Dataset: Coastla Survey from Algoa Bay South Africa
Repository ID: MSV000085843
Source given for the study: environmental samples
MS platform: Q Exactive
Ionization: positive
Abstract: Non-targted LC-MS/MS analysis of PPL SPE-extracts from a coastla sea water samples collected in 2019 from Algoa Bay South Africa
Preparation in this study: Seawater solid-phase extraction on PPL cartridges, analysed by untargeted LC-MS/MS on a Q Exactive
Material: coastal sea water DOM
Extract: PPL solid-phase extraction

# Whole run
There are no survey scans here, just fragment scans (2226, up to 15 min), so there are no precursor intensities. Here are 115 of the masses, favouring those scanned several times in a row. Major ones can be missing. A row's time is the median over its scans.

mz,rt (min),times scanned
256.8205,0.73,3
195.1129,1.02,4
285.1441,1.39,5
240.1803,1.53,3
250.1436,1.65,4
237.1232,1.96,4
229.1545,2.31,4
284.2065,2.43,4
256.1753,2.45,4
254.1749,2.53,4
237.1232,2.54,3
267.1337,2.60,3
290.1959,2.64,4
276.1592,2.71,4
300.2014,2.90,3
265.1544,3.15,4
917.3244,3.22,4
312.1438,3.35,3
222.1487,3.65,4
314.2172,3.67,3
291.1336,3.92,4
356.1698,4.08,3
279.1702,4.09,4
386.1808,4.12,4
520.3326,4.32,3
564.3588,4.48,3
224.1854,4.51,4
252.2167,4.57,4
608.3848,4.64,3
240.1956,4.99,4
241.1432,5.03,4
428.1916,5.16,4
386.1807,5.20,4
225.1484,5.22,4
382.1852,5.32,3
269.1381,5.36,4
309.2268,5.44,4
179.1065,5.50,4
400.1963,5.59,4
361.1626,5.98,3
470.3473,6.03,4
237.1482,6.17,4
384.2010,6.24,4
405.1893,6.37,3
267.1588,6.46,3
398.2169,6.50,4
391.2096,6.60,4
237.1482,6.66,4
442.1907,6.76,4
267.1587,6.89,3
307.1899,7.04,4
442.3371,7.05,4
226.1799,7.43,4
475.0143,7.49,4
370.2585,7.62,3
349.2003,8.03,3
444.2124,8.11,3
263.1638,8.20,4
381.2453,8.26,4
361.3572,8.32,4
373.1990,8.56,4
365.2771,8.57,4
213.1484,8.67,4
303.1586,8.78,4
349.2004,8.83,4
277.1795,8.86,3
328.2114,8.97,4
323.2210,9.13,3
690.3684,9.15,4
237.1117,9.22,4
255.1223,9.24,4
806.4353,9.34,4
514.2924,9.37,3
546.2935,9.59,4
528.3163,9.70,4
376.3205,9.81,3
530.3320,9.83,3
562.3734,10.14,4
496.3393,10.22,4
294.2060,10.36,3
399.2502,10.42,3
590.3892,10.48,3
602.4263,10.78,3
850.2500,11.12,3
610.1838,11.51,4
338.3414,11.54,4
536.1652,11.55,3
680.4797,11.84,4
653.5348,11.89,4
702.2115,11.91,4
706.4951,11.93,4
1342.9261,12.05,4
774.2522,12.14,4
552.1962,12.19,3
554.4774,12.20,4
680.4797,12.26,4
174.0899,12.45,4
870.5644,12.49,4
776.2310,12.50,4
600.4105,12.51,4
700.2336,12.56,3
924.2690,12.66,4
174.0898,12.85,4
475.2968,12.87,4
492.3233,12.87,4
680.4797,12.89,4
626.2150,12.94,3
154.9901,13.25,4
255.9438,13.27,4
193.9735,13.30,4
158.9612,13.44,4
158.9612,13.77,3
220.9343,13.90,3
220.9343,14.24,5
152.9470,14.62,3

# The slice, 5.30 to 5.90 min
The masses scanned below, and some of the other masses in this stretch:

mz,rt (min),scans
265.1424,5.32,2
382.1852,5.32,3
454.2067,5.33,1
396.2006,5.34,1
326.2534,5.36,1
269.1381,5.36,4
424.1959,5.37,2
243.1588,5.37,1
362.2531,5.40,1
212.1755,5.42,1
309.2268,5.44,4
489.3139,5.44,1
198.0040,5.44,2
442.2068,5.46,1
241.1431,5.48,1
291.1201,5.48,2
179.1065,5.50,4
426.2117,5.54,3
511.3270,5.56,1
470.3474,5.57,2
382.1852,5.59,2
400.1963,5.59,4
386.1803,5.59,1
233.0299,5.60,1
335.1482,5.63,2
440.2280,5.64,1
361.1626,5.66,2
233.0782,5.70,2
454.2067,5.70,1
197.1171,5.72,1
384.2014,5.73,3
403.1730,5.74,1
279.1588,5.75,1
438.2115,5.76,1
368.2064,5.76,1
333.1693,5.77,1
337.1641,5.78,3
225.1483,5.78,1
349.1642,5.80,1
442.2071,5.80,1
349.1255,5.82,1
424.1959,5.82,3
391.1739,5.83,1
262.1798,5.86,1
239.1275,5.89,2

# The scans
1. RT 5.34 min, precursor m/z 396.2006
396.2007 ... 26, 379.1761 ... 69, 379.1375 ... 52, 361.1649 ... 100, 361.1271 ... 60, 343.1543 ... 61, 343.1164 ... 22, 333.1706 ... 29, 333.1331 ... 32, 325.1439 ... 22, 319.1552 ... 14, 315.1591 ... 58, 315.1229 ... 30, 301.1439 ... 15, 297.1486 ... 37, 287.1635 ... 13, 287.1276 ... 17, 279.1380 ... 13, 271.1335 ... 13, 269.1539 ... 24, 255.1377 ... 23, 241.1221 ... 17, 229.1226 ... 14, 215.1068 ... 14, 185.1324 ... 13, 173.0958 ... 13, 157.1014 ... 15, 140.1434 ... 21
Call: Ion formula C20H30NO7+; adduct and structure open.
Assigned peaks:
- 157.1014: C12H13+
- 173.0958: C12H13O+
- 185.1324: C14H17+
- 215.1068: C14H15O2+
- 229.1226: C15H17O2+
- 255.1377: C17H19O2+
- 269.1539: C18H21O2+
- 271.1335: C17H19O3+
- 279.1380: C19H19O2+
- 287.1276: C17H19O4+
- 297.1486: C19H21O3+
- 301.1439: C18H21O4+
- 315.1229: C18H19O5+
- 315.1591: C19H23O4+
- 319.1552: C18H23O5+ loss of C2H7NO2
- 325.1439: C20H21O4+
- 333.1331: C18H21O6+
- 333.1706: C19H25O5+ loss of CH5NO2
- 343.1543: C20H23O5+ loss of 2 H2O + NH3
- 361.1649: C20H25O6+ loss of H2O + NH3
- 379.1761: C20H27O7+ loss of NH3
- 396.2007: precursor

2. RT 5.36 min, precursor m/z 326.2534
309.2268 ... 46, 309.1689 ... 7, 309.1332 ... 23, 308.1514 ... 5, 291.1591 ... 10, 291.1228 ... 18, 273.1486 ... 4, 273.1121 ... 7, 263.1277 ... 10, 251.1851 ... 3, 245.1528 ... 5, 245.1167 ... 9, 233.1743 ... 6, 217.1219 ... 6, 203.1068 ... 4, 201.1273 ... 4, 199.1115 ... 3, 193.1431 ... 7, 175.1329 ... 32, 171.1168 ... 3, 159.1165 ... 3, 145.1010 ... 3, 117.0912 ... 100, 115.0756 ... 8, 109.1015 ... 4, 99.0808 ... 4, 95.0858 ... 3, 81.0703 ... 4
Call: Ion C15H36NO6+, likely [M+NH4]+ of C15H32O6; structure open.
Assigned peaks:
- 81.0703: C6H9+
- 99.0808: C6H11O+
- 115.0756: C6H11O2+
- 117.0912: C6H13O2+
- 175.1329: C9H19O3+
- 193.1431: C9H21O4+

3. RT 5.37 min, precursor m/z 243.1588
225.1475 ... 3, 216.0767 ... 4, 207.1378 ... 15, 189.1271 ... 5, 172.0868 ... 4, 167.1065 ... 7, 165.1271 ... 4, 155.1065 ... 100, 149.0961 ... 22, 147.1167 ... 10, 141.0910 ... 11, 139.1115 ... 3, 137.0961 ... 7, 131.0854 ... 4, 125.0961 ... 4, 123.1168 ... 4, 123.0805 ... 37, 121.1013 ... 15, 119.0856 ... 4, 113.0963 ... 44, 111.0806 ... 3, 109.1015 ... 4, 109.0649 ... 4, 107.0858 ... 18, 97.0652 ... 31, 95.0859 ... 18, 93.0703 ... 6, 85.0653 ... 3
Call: Ion C13H23O4+, likely [M+H]+ of C13H22O4; structure open.
Assigned peaks:
- 93.0703: C7H9+
- 95.0859: C7H11+
- 97.0652: C6H9O+
- 107.0858: C8H11+
- 109.1015: C8H13+
- 113.0963: C7H13O+
- 121.1013: C9H13+
- 123.0805: C8H11O+
- 123.1168: C9H15+
- 137.0961: C9H13O+
- 141.0910: C8H13O2+
- 147.1167: C11H15+
- 149.0961: C10H13O+
- 155.1065: C9H15O2+ loss of C4H8O2
- 165.1271: C11H17O+ loss of C2H6O3
- 167.1065: C10H15O2+ loss of C3H8O2
- 189.1271: C13H17O+ loss of 3 H2O
- 207.1378: C13H19O2+ loss of 2 H2O

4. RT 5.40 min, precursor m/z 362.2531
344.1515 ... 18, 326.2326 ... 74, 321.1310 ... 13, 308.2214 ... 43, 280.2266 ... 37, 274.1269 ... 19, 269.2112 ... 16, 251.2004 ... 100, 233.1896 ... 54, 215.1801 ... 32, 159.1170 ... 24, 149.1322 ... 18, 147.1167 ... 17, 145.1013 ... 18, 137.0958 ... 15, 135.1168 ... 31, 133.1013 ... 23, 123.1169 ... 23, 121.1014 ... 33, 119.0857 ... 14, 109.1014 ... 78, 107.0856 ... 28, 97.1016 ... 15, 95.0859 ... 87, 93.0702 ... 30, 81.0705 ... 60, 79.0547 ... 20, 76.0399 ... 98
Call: Ion C18H36NO6+, likely [M+H]+ of C18H35NO6; structure open.
Structure candidates for C18H35NO6 [M+H]+, most likely first:
- 0.16 O=C(O)CNC(=O)CCCCCCCC(O)C(O)CCCCCCO (in silico)
- 0.84 other
Assigned peaks:
- 76.0399: C2H6NO2+
- 79.0547: C6H7+
- 81.0705: C6H9+
- 93.0702: C7H9+
- 95.0859: C7H11+
- 97.1016: C7H13+
- 107.0856: C8H11+
- 109.1014: C8H13+
- 119.0857: C9H11+
- 121.1014: C9H13+
- 123.1169: C9H15+
- 133.1013: C10H13+
- 135.1168: C10H15+
- 137.0958: C9H13O+
- 145.1013: C11H13+
- 147.1167: C11H15+
- 149.1322: C11H17+
- 159.1170: C12H15+
- 215.1801: C16H23+
- 233.1896: C16H25O+
- 251.2004: C16H27O2+
- 269.2112: C16H29O3+ loss of C2H7NO3
- 326.2326: C18H32NO4+ loss of 2 H2O

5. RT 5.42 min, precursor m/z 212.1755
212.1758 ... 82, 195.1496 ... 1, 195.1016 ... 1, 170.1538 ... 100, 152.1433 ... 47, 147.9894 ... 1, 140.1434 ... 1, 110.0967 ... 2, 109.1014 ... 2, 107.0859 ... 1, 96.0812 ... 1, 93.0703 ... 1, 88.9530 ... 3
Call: Ion C11H22N3O+, likely [M+H]+ of C11H21N3O; structure open.
Assigned peaks:
- 152.1433: C10H18N+ loss of CH4N2O
- 170.1538: C10H20NO+ loss of CH2N2
- 212.1758: precursor

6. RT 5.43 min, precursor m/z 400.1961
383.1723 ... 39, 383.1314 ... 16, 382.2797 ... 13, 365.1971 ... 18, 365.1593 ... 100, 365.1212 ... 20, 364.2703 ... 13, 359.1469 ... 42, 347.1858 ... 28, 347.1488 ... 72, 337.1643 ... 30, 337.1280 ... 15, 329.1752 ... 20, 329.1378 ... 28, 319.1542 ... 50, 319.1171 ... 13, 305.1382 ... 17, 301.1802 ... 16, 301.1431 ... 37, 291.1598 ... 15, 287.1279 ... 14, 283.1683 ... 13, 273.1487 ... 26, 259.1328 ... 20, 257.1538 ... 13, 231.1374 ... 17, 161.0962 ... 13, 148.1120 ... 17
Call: Ion C19H30NO8+, likely [M+NH4]+ of C19H26O8; structure open.
Assigned peaks:
- 161.0962: C11H13O+
- 257.1538: C17H21O2+
- 259.1328: C16H19O3+
- 273.1487: C17H21O3+
- 287.1279: C17H19O4+
- 291.1598: C17H23O4+
- 305.1382: C17H21O5+
- 319.1542: C18H23O5+
- 337.1280: C17H21O7+
- 337.1643: C18H25O6+ loss of CH5NO2
- 347.1488: C19H23O6+ loss of 2 H2O + NH3
- 365.1593: C19H25O7+ loss of H2O + NH3
- 383.1723: C19H27O8+ loss of NH3

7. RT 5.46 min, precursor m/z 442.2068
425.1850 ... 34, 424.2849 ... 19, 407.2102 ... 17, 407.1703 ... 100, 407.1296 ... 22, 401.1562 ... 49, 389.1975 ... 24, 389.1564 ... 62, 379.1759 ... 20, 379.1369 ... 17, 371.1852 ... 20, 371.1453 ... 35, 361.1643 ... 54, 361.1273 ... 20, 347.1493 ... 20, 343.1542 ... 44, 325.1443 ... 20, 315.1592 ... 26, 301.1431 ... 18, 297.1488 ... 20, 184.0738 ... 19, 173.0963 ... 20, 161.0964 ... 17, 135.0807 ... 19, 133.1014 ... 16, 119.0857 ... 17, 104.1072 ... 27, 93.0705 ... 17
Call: Ion formula C21H32NO9+; adduct and structure open.
Assigned peaks:
- 93.0705: C7H9+
- 119.0857: C9H11+
- 133.1014: C10H13+
- 135.0807: C9H11O+
- 161.0964: C11H13O+
- 173.0963: C12H13O+
- 297.1488: C19H21O3+
- 315.1592: C19H23O4+
- 325.1443: C20H21O4+
- 343.1542: C20H23O5+
- 347.1493: C19H23O6+
- 361.1643: C20H25O6+
- 379.1759: C20H27O7+ loss of CH5NO2
- 407.1703: C21H27O8+ loss of H2O + NH3

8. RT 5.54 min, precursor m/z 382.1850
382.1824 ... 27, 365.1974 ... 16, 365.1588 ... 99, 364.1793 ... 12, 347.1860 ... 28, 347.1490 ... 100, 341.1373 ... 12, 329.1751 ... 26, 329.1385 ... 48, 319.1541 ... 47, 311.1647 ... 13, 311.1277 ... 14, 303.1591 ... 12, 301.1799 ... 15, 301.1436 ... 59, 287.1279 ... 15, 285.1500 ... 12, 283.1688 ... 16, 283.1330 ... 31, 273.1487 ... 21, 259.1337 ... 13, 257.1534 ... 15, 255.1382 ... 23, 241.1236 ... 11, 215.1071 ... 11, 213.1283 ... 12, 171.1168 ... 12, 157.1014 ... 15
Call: Ion C19H28NO7+, likely [M+NH4]+ of C19H24O7; structure open.
Assigned peaks:
- 157.1014: C12H13+
- 171.1168: C13H15+
- 213.1283: C15H17O+
- 215.1071: C14H15O2+
- 241.1236: C16H17O2+
- 255.1382: C17H19O2+
- 257.1534: C17H21O2+
- 259.1337: C16H19O3+
- 273.1487: C17H21O3+
- 283.1330: C18H19O3+
- 285.1500: C18H21O3+
- 287.1279: C17H19O4+
- 301.1436: C18H21O4+
- 303.1591: C18H23O4+ loss of CH5NO3
- 311.1277: C19H19O4+
- 319.1541: C18H23O5+ loss of CH5NO2
- 329.1385: C19H21O5+ loss of 2 H2O + NH3
- 347.1490: C19H23O6+ loss of H2O + NH3
- 382.1824: precursor

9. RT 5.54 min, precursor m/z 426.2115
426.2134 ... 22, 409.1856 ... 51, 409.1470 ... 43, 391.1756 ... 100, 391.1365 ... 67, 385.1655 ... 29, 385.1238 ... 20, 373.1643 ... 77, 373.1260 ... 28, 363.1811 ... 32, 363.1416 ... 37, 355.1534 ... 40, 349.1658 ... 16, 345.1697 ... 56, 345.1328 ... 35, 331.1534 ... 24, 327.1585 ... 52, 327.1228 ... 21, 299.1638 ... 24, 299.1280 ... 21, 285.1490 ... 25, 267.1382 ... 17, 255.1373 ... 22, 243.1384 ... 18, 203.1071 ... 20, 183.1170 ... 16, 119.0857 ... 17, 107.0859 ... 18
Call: Ion C21H32NO8+, likely [M+NH4]+ of C21H28O8; structure open.
Assigned peaks:
- 107.0859: C8H11+
- 119.0857: C9H11+
- 183.1170: C14H15+
- 203.1071: C13H15O2+
- 243.1384: C16H19O2+
- 267.1382: C18H19O2+
- 285.1490: C18H21O3+
- 299.1280: C18H19O4+
- 327.1228: C19H19O5+
- 345.1697: C20H25O5+
- 349.1658: C19H25O6+ loss of C2H7NO2
- 363.1811: C20H27O6+ loss of CH5NO2
- 373.1643: C21H25O6+ loss of 2 H2O + NH3
- 391.1756: C21H27O7+ loss of H2O + NH3
- 409.1856: C21H29O8+ loss of NH3
- 426.2134: precursor

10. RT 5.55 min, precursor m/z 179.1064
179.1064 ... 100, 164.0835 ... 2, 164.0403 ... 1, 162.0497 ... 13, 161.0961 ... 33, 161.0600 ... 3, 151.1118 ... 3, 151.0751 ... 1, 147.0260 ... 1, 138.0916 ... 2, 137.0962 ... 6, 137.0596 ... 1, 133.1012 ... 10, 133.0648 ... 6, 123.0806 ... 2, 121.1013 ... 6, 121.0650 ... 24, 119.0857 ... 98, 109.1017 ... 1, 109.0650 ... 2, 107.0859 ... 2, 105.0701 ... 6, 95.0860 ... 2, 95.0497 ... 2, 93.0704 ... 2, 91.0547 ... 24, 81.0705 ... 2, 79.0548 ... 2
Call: Ion formula C11H15O2+; adduct and structure open.
Assigned peaks:
- 91.0547: C7H7+ loss of C4H8O2
- 105.0701: C8H9+ loss of C3H6O2
- 119.0857: C9H11+ loss of C2H4O2
- 121.0650: C8H9O+ loss of C3H6O
- 121.1013: C9H13+ loss of C2H2O2
- 133.0648: C9H9O+ loss of C2H6O
- 133.1012: C10H13+ loss of CH2O2
- 137.0962: C9H13O+ loss of C2H2O
- 161.0961: C11H13O+ loss of H2O
- 179.1064: precursor

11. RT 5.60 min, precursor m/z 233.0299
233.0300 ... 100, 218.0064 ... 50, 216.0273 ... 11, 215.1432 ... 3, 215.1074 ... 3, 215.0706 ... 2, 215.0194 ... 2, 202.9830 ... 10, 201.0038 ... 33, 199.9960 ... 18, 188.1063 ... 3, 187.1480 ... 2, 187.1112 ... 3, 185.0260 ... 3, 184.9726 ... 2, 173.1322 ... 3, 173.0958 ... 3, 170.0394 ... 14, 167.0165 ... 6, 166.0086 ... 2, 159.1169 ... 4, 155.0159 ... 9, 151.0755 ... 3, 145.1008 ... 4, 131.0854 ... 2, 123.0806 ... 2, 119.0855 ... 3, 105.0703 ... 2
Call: Ion C9H13O3S2+, likely [M+H]+ of C9H12O3S2; structure open.
Assigned peaks:
- 119.0855: C9H11+
- 151.0755: C9H11O2+ loss of H2OS2
- 155.0159: C7H7O2S+ loss of C2H6OS
- 167.0165: C8H7O2S+
- 170.0394: C8H10O2S+•
- 199.9960: C8H8O2S2+•
- 201.0038: C8H9O2S2+ loss of CH4O
- 202.9830: C7H7O3S2+ loss of C2H6
- 215.0194: C9H11O2S2+ loss of H2O
- 216.0273: C9H12O2S2+•
- 218.0064: C8H10O3S2+•
- 233.0300: precursor

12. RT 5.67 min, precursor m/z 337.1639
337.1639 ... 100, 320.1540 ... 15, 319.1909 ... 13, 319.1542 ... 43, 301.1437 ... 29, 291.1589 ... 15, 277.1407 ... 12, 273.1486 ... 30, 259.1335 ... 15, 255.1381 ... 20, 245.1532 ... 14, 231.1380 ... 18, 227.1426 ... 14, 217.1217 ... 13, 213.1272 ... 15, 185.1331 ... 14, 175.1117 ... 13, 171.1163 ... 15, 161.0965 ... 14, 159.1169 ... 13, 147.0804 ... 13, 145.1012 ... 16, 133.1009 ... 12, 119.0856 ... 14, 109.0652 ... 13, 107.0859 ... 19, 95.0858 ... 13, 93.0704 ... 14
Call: Ion formula C18H25O6+; adduct and structure open.
Assigned peaks:
- 93.0704: C7H9+
- 95.0858: C7H11+
- 107.0859: C8H11+
- 109.0652: C7H9O+
- 119.0856: C9H11+
- 133.1009: C10H13+
- 145.1012: C11H13+
- 147.0804: C10H11O+
- 159.1169: C12H15+
- 161.0965: C11H13O+
- 171.1163: C13H15+
- 175.1117: C12H15O+
- 185.1331: C14H17+
- 213.1272: C15H17O+
- 231.1380: C15H19O2+
- 245.1532: C16H21O2+ loss of C2H4O4
- 255.1381: C17H19O2+
- 259.1335: C16H19O3+ loss of C2H6O3
- 273.1486: C17H21O3+ loss of CH2O2 + H2O
- 291.1589: C17H23O4+ loss of CH2O2
- 301.1437: C18H21O4+ loss of 2 H2O
- 319.1542: C18H23O5+ loss of H2O
- 337.1639: precursor

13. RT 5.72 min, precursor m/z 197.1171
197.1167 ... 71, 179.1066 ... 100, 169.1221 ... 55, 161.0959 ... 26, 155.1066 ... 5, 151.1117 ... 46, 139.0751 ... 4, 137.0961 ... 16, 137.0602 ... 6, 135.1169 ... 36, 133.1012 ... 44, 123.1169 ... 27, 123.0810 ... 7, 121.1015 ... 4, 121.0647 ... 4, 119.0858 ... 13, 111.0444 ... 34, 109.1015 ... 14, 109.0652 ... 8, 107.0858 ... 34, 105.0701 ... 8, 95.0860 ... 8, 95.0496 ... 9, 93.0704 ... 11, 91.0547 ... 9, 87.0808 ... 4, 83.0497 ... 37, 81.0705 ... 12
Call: Ion formula C11H17O3+; adduct and structure open.
Assigned peaks:
- 81.0705: C6H9+
- 83.0497: C5H7O+
- 87.0808: C5H11O+
- 91.0547: C7H7+
- 93.0704: C7H9+
- 95.0496: C6H7O+
- 95.0860: C7H11+
- 105.0701: C8H9+ loss of C3H8O3
- 107.0858: C8H11+ loss of C3H6O3
- 109.0652: C7H9O+ loss of C4H8O2
- 109.1015: C8H13+ loss of C3H4O3
- 111.0444: C6H7O2+ loss of C5H10O
- 119.0858: C9H11+ loss of C2H6O3
- 121.0647: C8H9O+ loss of C3H8O2
- 121.1015: C9H13+ loss of C2H4O3
- 123.0810: C8H11O+ loss of C3H6O2
- 123.1169: C9H15+ loss of C2H2O3
- 133.1012: C10H13+ loss of CH2O2 + H2O
- 135.1169: C10H15+ loss of CH2O3
- 137.0602: C8H9O2+ loss of C3H8O
- 137.0961: C9H13O+ loss of C2H4O2
- 139.0751: C8H11O2+ loss of C3H6O
- 151.1117: C10H15O+ loss of CH2O2
- 155.1066: C9H15O2+ loss of C2H2O
- 161.0959: C11H13O+ loss of 2 H2O
- 169.1221: C10H17O2+ loss of CO
- 179.1066: C11H15O2+ loss of H2O
- 197.1167: precursor

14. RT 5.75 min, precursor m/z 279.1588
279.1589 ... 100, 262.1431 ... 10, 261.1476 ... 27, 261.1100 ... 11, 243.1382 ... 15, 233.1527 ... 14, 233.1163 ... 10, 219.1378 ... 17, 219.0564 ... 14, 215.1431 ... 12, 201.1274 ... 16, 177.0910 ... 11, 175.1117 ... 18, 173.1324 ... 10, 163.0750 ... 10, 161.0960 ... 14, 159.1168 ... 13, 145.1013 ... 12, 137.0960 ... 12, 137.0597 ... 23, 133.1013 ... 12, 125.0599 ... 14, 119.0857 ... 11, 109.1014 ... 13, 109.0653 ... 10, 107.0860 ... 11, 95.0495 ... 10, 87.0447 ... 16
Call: Ion formula C16H23O4+; adduct and structure open.
Assigned peaks:
- 87.0447: C4H7O2+
- 95.0495: C6H7O+
- 107.0860: C8H11+
- 109.0653: C7H9O+
- 109.1014: C8H13+
- 119.0857: C9H11+
- 125.0599: C7H9O2+
- 133.1013: C10H13+
- 137.0597: C8H9O2+
- 137.0960: C9H13O+
- 145.1013: C11H13+
- 159.1168: C12H15+
- 161.0960: C11H13O+
- 163.0750: C10H11O2+
- 173.1324: C13H17+
- 175.1117: C12H15O+
- 177.0910: C11H13O2+
- 201.1274: C14H17O+ loss of C2H6O3
- 215.1431: C15H19O+ loss of CH2O2 + H2O
- 219.1378: C14H19O2+ loss of C2H4O2
- 243.1382: C16H19O2+ loss of 2 H2O
- 279.1589: precursor

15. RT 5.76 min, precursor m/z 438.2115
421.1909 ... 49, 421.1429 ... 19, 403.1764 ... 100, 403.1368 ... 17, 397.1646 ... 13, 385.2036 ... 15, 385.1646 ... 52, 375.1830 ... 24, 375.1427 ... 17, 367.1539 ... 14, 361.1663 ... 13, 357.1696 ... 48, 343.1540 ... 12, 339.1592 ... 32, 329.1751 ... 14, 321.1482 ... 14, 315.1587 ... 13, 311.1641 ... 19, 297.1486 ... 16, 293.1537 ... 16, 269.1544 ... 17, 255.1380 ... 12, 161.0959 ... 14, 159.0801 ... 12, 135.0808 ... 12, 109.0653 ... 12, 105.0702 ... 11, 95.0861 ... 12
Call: Ion C22H32NO8+, likely [M+NH4]+ of C22H28O8; structure open.
Assigned peaks:
- 95.0861: C7H11+
- 105.0702: C8H9+
- 109.0653: C7H9O+
- 135.0808: C9H11O+
- 159.0801: C11H11O+
- 161.0959: C11H13O+
- 255.1380: C17H19O2+
- 269.1544: C18H21O2+
- 293.1537: C20H21O2+
- 297.1486: C19H21O3+
- 311.1641: C20H23O3+
- 321.1482: C21H21O3+
- 329.1751: C20H25O4+
- 339.1592: C21H23O4+
- 343.1540: C20H23O5+
- 357.1696: C21H25O5+
- 361.1663: C20H25O6+ loss of C2H7NO2
- 367.1539: C22H23O5+
- 385.1646: C22H25O6+ loss of 2 H2O + NH3
- 403.1764: C22H27O7+ loss of H2O + NH3

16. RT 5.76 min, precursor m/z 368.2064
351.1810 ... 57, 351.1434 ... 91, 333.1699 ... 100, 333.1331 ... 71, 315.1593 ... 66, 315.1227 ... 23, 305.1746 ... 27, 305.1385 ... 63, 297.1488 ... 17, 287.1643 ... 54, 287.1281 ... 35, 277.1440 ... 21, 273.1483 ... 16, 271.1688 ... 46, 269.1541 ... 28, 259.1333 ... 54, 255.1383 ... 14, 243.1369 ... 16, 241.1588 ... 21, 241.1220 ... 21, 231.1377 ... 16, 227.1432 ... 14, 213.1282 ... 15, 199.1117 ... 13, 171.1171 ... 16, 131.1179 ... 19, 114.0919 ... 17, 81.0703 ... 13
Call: Ion C19H30NO6+, likely [M+NH4]+ of C19H26O6; structure open.
Assigned peaks:
- 81.0703: C6H9+
- 171.1171: C13H15+
- 199.1117: C14H15O+
- 227.1432: C16H19O+
- 231.1377: C15H19O2+
- 241.1220: C16H17O2+
- 241.1588: C17H21O+
- 255.1383: C17H19O2+
- 259.1333: C16H19O3+
- 269.1541: C18H21O2+
- 273.1483: C17H21O3+
- 277.1440: C16H21O4+ loss of C3H9NO2
- 287.1281: C17H19O4+
- 287.1643: C18H23O3+
- 297.1488: C19H21O3+
- 305.1385: C17H21O5+
- 305.1746: C18H25O4+ loss of CH5NO2
- 315.1593: C19H23O4+ loss of 2 H2O + NH3
- 333.1699: C19H25O5+ loss of H2O + NH3
- 351.1810: C19H27O6+ loss of NH3

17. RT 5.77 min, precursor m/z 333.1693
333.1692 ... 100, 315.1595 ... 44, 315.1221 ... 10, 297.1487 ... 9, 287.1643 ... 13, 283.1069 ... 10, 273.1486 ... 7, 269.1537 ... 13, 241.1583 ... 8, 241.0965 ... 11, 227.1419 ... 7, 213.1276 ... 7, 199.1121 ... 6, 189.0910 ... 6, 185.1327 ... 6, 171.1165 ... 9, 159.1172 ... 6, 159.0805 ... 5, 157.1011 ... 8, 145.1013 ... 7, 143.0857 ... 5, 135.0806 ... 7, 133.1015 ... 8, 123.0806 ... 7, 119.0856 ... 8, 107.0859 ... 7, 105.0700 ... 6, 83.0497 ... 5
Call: Comes out with scan 16, and together they fit one molecule, C19H26O6, as [M+NH4]+ there and [M+H-H2O]+ here. So this ion is probably C19H25O5+.
Assigned peaks:
- 83.0497: C5H7O+
- 105.0700: C8H9+
- 107.0859: C8H11+
- 119.0856: C9H11+
- 123.0806: C8H11O+
- 133.1015: C10H13+
- 135.0806: C9H11O+
- 143.0857: C11H11+
- 145.1013: C11H13+
- 157.1011: C12H13+
- 159.0805: C11H11O+
- 159.1172: C12H15+
- 171.1165: C13H15+
- 185.1327: C14H17+
- 189.0910: C12H13O2+
- 199.1121: C14H15O+
- 213.1276: C15H17O+
- 241.1583: C17H21O+ loss of C2H4O4
- 269.1537: C18H21O2+ loss of CH2O2 + H2O
- 273.1486: C17H21O3+ loss of C2H4O2
- 287.1643: C18H23O3+ loss of CH2O2
- 297.1487: C19H21O3+ loss of 2 H2O
- 315.1595: C19H23O4+ loss of H2O
- 333.1692: precursor

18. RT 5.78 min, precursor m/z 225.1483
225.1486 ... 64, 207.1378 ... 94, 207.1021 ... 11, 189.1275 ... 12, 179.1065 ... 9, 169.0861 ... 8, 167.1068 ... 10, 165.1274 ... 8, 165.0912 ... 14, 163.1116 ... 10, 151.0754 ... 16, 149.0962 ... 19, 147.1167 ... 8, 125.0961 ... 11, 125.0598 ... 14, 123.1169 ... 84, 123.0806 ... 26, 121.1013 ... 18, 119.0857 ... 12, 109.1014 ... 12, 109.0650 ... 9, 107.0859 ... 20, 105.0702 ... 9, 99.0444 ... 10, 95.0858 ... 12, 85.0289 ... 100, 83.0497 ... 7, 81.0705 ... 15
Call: Ion formula C13H21O3+; adduct and structure open.
Assigned peaks:
- 81.0705: C6H9+
- 83.0497: C5H7O+
- 85.0289: C4H5O2+
- 95.0858: C7H11+
- 99.0444: C5H7O2+
- 105.0702: C8H9+
- 107.0859: C8H11+
- 109.0650: C7H9O+
- 109.1014: C8H13+
- 119.0857: C9H11+
- 121.1013: C9H13+
- 123.0806: C8H11O+
- 123.1169: C9H15+
- 125.0598: C7H9O2+
- 125.0961: C8H13O+
- 147.1167: C11H15+ loss of C2H6O3
- 149.0962: C10H13O+ loss of C3H8O2
- 151.0754: C9H11O2+ loss of C4H10O
- 163.1116: C11H15O+ loss of C2H6O2
- 165.0912: C10H13O2+ loss of C3H8O
- 165.1274: C11H17O+ loss of C2H4O2
- 167.1068: C10H15O2+ loss of C3H6O
- 169.0861: C9H13O3+ loss of C4H8
- 179.1065: C11H15O2+ loss of C2H6O
- 189.1275: C13H17O+ loss of 2 H2O
- 207.1378: C13H19O2+ loss of H2O
- 225.1486: precursor

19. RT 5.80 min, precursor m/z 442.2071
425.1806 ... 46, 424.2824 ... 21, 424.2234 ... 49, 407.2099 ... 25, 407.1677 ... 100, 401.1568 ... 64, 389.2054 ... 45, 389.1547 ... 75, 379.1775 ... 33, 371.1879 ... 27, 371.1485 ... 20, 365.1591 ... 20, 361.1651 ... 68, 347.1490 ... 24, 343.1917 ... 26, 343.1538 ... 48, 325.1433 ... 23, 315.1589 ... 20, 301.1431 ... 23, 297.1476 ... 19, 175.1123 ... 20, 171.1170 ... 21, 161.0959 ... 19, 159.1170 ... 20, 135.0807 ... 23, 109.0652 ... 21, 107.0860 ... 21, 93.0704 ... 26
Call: Ion formula C21H32NO9+; adduct and structure open.
Assigned peaks:
- 93.0704: C7H9+
- 107.0860: C8H11+
- 109.0652: C7H9O+
- 135.0807: C9H11O+
- 159.1170: C12H15+
- 161.0959: C11H13O+
- 171.1170: C13H15+
- 175.1123: C12H15O+
- 315.1589: C19H23O4+
- 325.1433: C20H21O4+
- 343.1538: C20H23O5+
- 347.1490: C19H23O6+
- 361.1651: C20H25O6+
- 365.1591: C19H25O7+ loss of C2H7NO2
- 389.2054: C18H31NO8+•
- 425.1806: C21H29O9+ loss of NH3

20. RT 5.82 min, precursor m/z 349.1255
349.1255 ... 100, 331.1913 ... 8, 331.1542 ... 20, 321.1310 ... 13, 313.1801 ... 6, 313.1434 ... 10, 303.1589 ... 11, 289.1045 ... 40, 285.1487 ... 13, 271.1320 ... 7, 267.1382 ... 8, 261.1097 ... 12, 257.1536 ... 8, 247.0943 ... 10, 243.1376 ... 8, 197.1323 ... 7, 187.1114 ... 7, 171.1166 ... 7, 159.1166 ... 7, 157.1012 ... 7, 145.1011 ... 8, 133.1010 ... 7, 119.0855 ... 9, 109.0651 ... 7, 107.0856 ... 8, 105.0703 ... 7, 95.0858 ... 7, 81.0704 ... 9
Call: Ion formula C16H22NaO7+; adduct and structure open. Another ion of the same compound would help confirm this.
Assigned peaks:
- 81.0704: C6H9+
- 95.0858: C7H11+
- 105.0703: C8H9+
- 107.0856: C8H11+
- 109.0651: C7H9O+
- 119.0855: C9H11+
- 133.1010: C10H13+
- 145.1011: C11H13+
- 157.1012: C12H13+
- 159.1166: C12H15+
- 171.1166: C13H15+
- 187.1114: C13H15O+
- 197.1323: C15H17+
- 247.0943: C12H16NaO4+
- 261.1097: C13H18NaO4+ loss of C3H4O3
- 271.1320: C15H20NaO3+ loss of CH2O4
- 289.1045: C14H18NaO5+ loss of C2H4O2
- 321.1310: C15H22NaO6+ loss of CO
- 349.1255: precursor

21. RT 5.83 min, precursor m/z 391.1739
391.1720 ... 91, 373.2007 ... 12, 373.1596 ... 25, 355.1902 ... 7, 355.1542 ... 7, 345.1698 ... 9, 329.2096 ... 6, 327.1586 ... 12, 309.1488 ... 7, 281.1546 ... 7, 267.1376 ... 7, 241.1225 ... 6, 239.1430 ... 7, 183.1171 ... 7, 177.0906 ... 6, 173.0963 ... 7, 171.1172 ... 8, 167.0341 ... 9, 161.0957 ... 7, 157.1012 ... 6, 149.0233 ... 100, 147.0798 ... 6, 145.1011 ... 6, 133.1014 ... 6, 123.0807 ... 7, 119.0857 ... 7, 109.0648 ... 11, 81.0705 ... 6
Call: Losses from the precursor: CH2O2 + H2O to 327.1586. Candidate ion formulas, none certain: C21H27O7+, score 0.79. If right, neutral C21H26O7, [M+H]+. Under C21H27O7+: assigned product ions: 355.1542 C21H23O5+, 345.1698 C20H25O5+, 309.1488 C20H21O3+, 281.1546 C19H21O2+, 241.1225 C16H17O2+, 239.1430 C17H19O+, 183.1171 C14H15+, 177.0906 C11H13O2+, 173.0963 C12H13O+, 171.1172 C13H15+, 167.0341 C8H7O4+, 161.0957 C11H13O+, 157.1012 C12H13+, 149.0233 C8H5O3+, 147.0798 C10H11O+, 145.1011 C11H13+, 133.1014 C10H13+, 123.0807 C8H11O+, 119.0857 C9H11+, 109.0648 C7H9O+, 81.0705 C6H9+.

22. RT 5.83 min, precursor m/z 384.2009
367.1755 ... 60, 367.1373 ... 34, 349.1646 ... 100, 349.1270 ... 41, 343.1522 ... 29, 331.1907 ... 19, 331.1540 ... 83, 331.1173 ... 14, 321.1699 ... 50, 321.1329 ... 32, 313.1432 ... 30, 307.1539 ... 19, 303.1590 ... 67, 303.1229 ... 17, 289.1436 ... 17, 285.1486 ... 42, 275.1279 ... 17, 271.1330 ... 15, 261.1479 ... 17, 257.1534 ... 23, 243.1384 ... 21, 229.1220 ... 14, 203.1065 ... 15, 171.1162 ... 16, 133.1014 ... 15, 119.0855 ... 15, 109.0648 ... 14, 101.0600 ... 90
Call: Ion C19H30NO7+, likely [M+NH4]+ of C19H26O7; structure open.
Assigned peaks:
- 101.0600: C5H9O2+
- 109.0648: C7H9O+
- 119.0855: C9H11+
- 133.1014: C10H13+
- 203.1065: C13H15O2+
- 243.1384: C16H19O2+
- 257.1534: C17H21O2+
- 271.1330: C17H19O3+
- 275.1279: C16H19O4+
- 285.1486: C18H21O3+
- 289.1436: C17H21O4+
- 303.1229: C17H19O5+
- 303.1590: C18H23O4+
- 307.1539: C17H23O5+ loss of C2H7NO2
- 313.1432: C19H21O4+
- 321.1699: C18H25O5+ loss of CH5NO2
- 331.1540: C19H23O5+ loss of 2 H2O + NH3
- 349.1646: C19H25O6+ loss of H2O + NH3
- 367.1755: C19H27O7+ loss of NH3

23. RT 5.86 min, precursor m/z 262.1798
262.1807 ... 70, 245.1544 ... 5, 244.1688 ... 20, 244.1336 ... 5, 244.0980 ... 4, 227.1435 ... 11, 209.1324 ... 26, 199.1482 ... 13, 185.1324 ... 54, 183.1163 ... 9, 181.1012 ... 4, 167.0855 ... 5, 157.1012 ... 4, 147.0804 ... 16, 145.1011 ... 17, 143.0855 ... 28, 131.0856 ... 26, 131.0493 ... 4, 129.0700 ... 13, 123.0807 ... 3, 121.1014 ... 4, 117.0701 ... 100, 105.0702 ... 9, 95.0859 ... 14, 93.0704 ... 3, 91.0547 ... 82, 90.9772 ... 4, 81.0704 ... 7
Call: Ion formula C16H24NO2+; adduct and structure open.
Assigned peaks:
- 81.0704: C6H9+
- 91.0547: C7H7+
- 95.0859: C7H11+
- 105.0702: C8H9+
- 117.0701: C9H9+
- 121.1014: C9H13+
- 129.0700: C10H9+
- 131.0493: C9H7O+
- 131.0856: C10H11+
- 143.0855: C11H11+
- 145.1011: C11H13+
- 147.0804: C10H11O+
- 157.1012: C12H13+
- 167.0855: C13H11+
- 181.1012: C14H13+
- 183.1163: C14H15+
- 185.1324: C14H17+ loss of C2H7NO2
- 199.1482: C15H19+ loss of CH5NO2
- 209.1324: C16H17+ loss of 2 H2O + NH3
- 227.1435: C16H19O+ loss of H2O + NH3
- 245.1544: C16H21O2+ loss of NH3
- 262.1807: precursor

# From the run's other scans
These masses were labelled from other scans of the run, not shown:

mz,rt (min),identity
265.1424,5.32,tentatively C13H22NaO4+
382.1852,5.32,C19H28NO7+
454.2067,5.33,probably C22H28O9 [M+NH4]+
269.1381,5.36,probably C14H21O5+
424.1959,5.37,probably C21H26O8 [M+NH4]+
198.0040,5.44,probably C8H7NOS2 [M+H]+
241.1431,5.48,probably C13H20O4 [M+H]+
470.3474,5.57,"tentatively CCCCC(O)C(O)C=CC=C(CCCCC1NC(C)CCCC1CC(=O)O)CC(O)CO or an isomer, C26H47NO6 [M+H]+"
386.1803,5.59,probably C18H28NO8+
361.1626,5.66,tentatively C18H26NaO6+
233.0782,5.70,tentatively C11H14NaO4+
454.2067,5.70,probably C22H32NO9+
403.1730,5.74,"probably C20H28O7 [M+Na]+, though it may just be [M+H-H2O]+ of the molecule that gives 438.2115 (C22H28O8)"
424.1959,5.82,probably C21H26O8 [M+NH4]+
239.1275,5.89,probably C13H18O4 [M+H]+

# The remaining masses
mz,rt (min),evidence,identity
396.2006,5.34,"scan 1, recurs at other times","C20H30NO7+ (perhaps background, or a peak's tail)"
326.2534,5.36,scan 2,probably C15H32O6 [M+NH4]+
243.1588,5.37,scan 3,probably C13H22O4 [M+H]+
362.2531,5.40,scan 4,probably C18H35NO6 [M+H]+
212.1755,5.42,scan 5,probably C11H21N3O [M+H]+
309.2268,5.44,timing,probably [M+H]+ of the molecule that gives 326.2534 (C15H32O6)
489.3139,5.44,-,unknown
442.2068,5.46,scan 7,C21H32NO9+
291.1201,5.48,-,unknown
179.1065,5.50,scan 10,C11H15O2+
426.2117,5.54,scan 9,probably C21H28O8 [M+NH4]+
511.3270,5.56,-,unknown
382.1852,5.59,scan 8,probably C19H24O7 [M+NH4]+
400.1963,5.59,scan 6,probably C19H26O8 [M+NH4]+
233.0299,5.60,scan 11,probably C9H12O3S2 [M+H]+
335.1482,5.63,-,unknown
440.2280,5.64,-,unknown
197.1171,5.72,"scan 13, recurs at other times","C11H17O3+ (perhaps background, or a peak's tail)"
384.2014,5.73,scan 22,probably C19H26O7 [M+NH4]+
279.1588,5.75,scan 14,C16H23O4+
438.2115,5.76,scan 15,probably C22H28O8 [M+NH4]+
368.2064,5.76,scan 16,probably C19H26O6 [M+NH4]+
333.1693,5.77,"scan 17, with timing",probably [M+H-H2O]+ of the molecule that gives 368.2064 (C19H26O6)
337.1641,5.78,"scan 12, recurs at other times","C18H25O6+ (perhaps background, or a peak's tail)"
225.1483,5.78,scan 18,C13H21O3+
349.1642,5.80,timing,probably [M+H-H2O]+ of the molecule that gives 384.2014 (C19H26O7)
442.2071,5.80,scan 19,C21H32NO9+
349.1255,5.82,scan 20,probably C16H22NaO7+
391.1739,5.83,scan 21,unknown
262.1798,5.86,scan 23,C16H24NO2+

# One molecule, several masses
- At 5.36 min, 2 masses probably come from one molecule, C15H32O6: 326.2534 [M+NH4]+ and 309.2268 [M+H]+.
- At 5.73 min, 2 masses probably come from one molecule, C19H26O7: 384.2014 [M+NH4]+ and 349.1642 [M+H-H2O]+.
- At 5.76 min, 2 masses probably come from one molecule, C19H26O6: 368.2064 [M+NH4]+ and 333.1693 [M+H-H2O]+.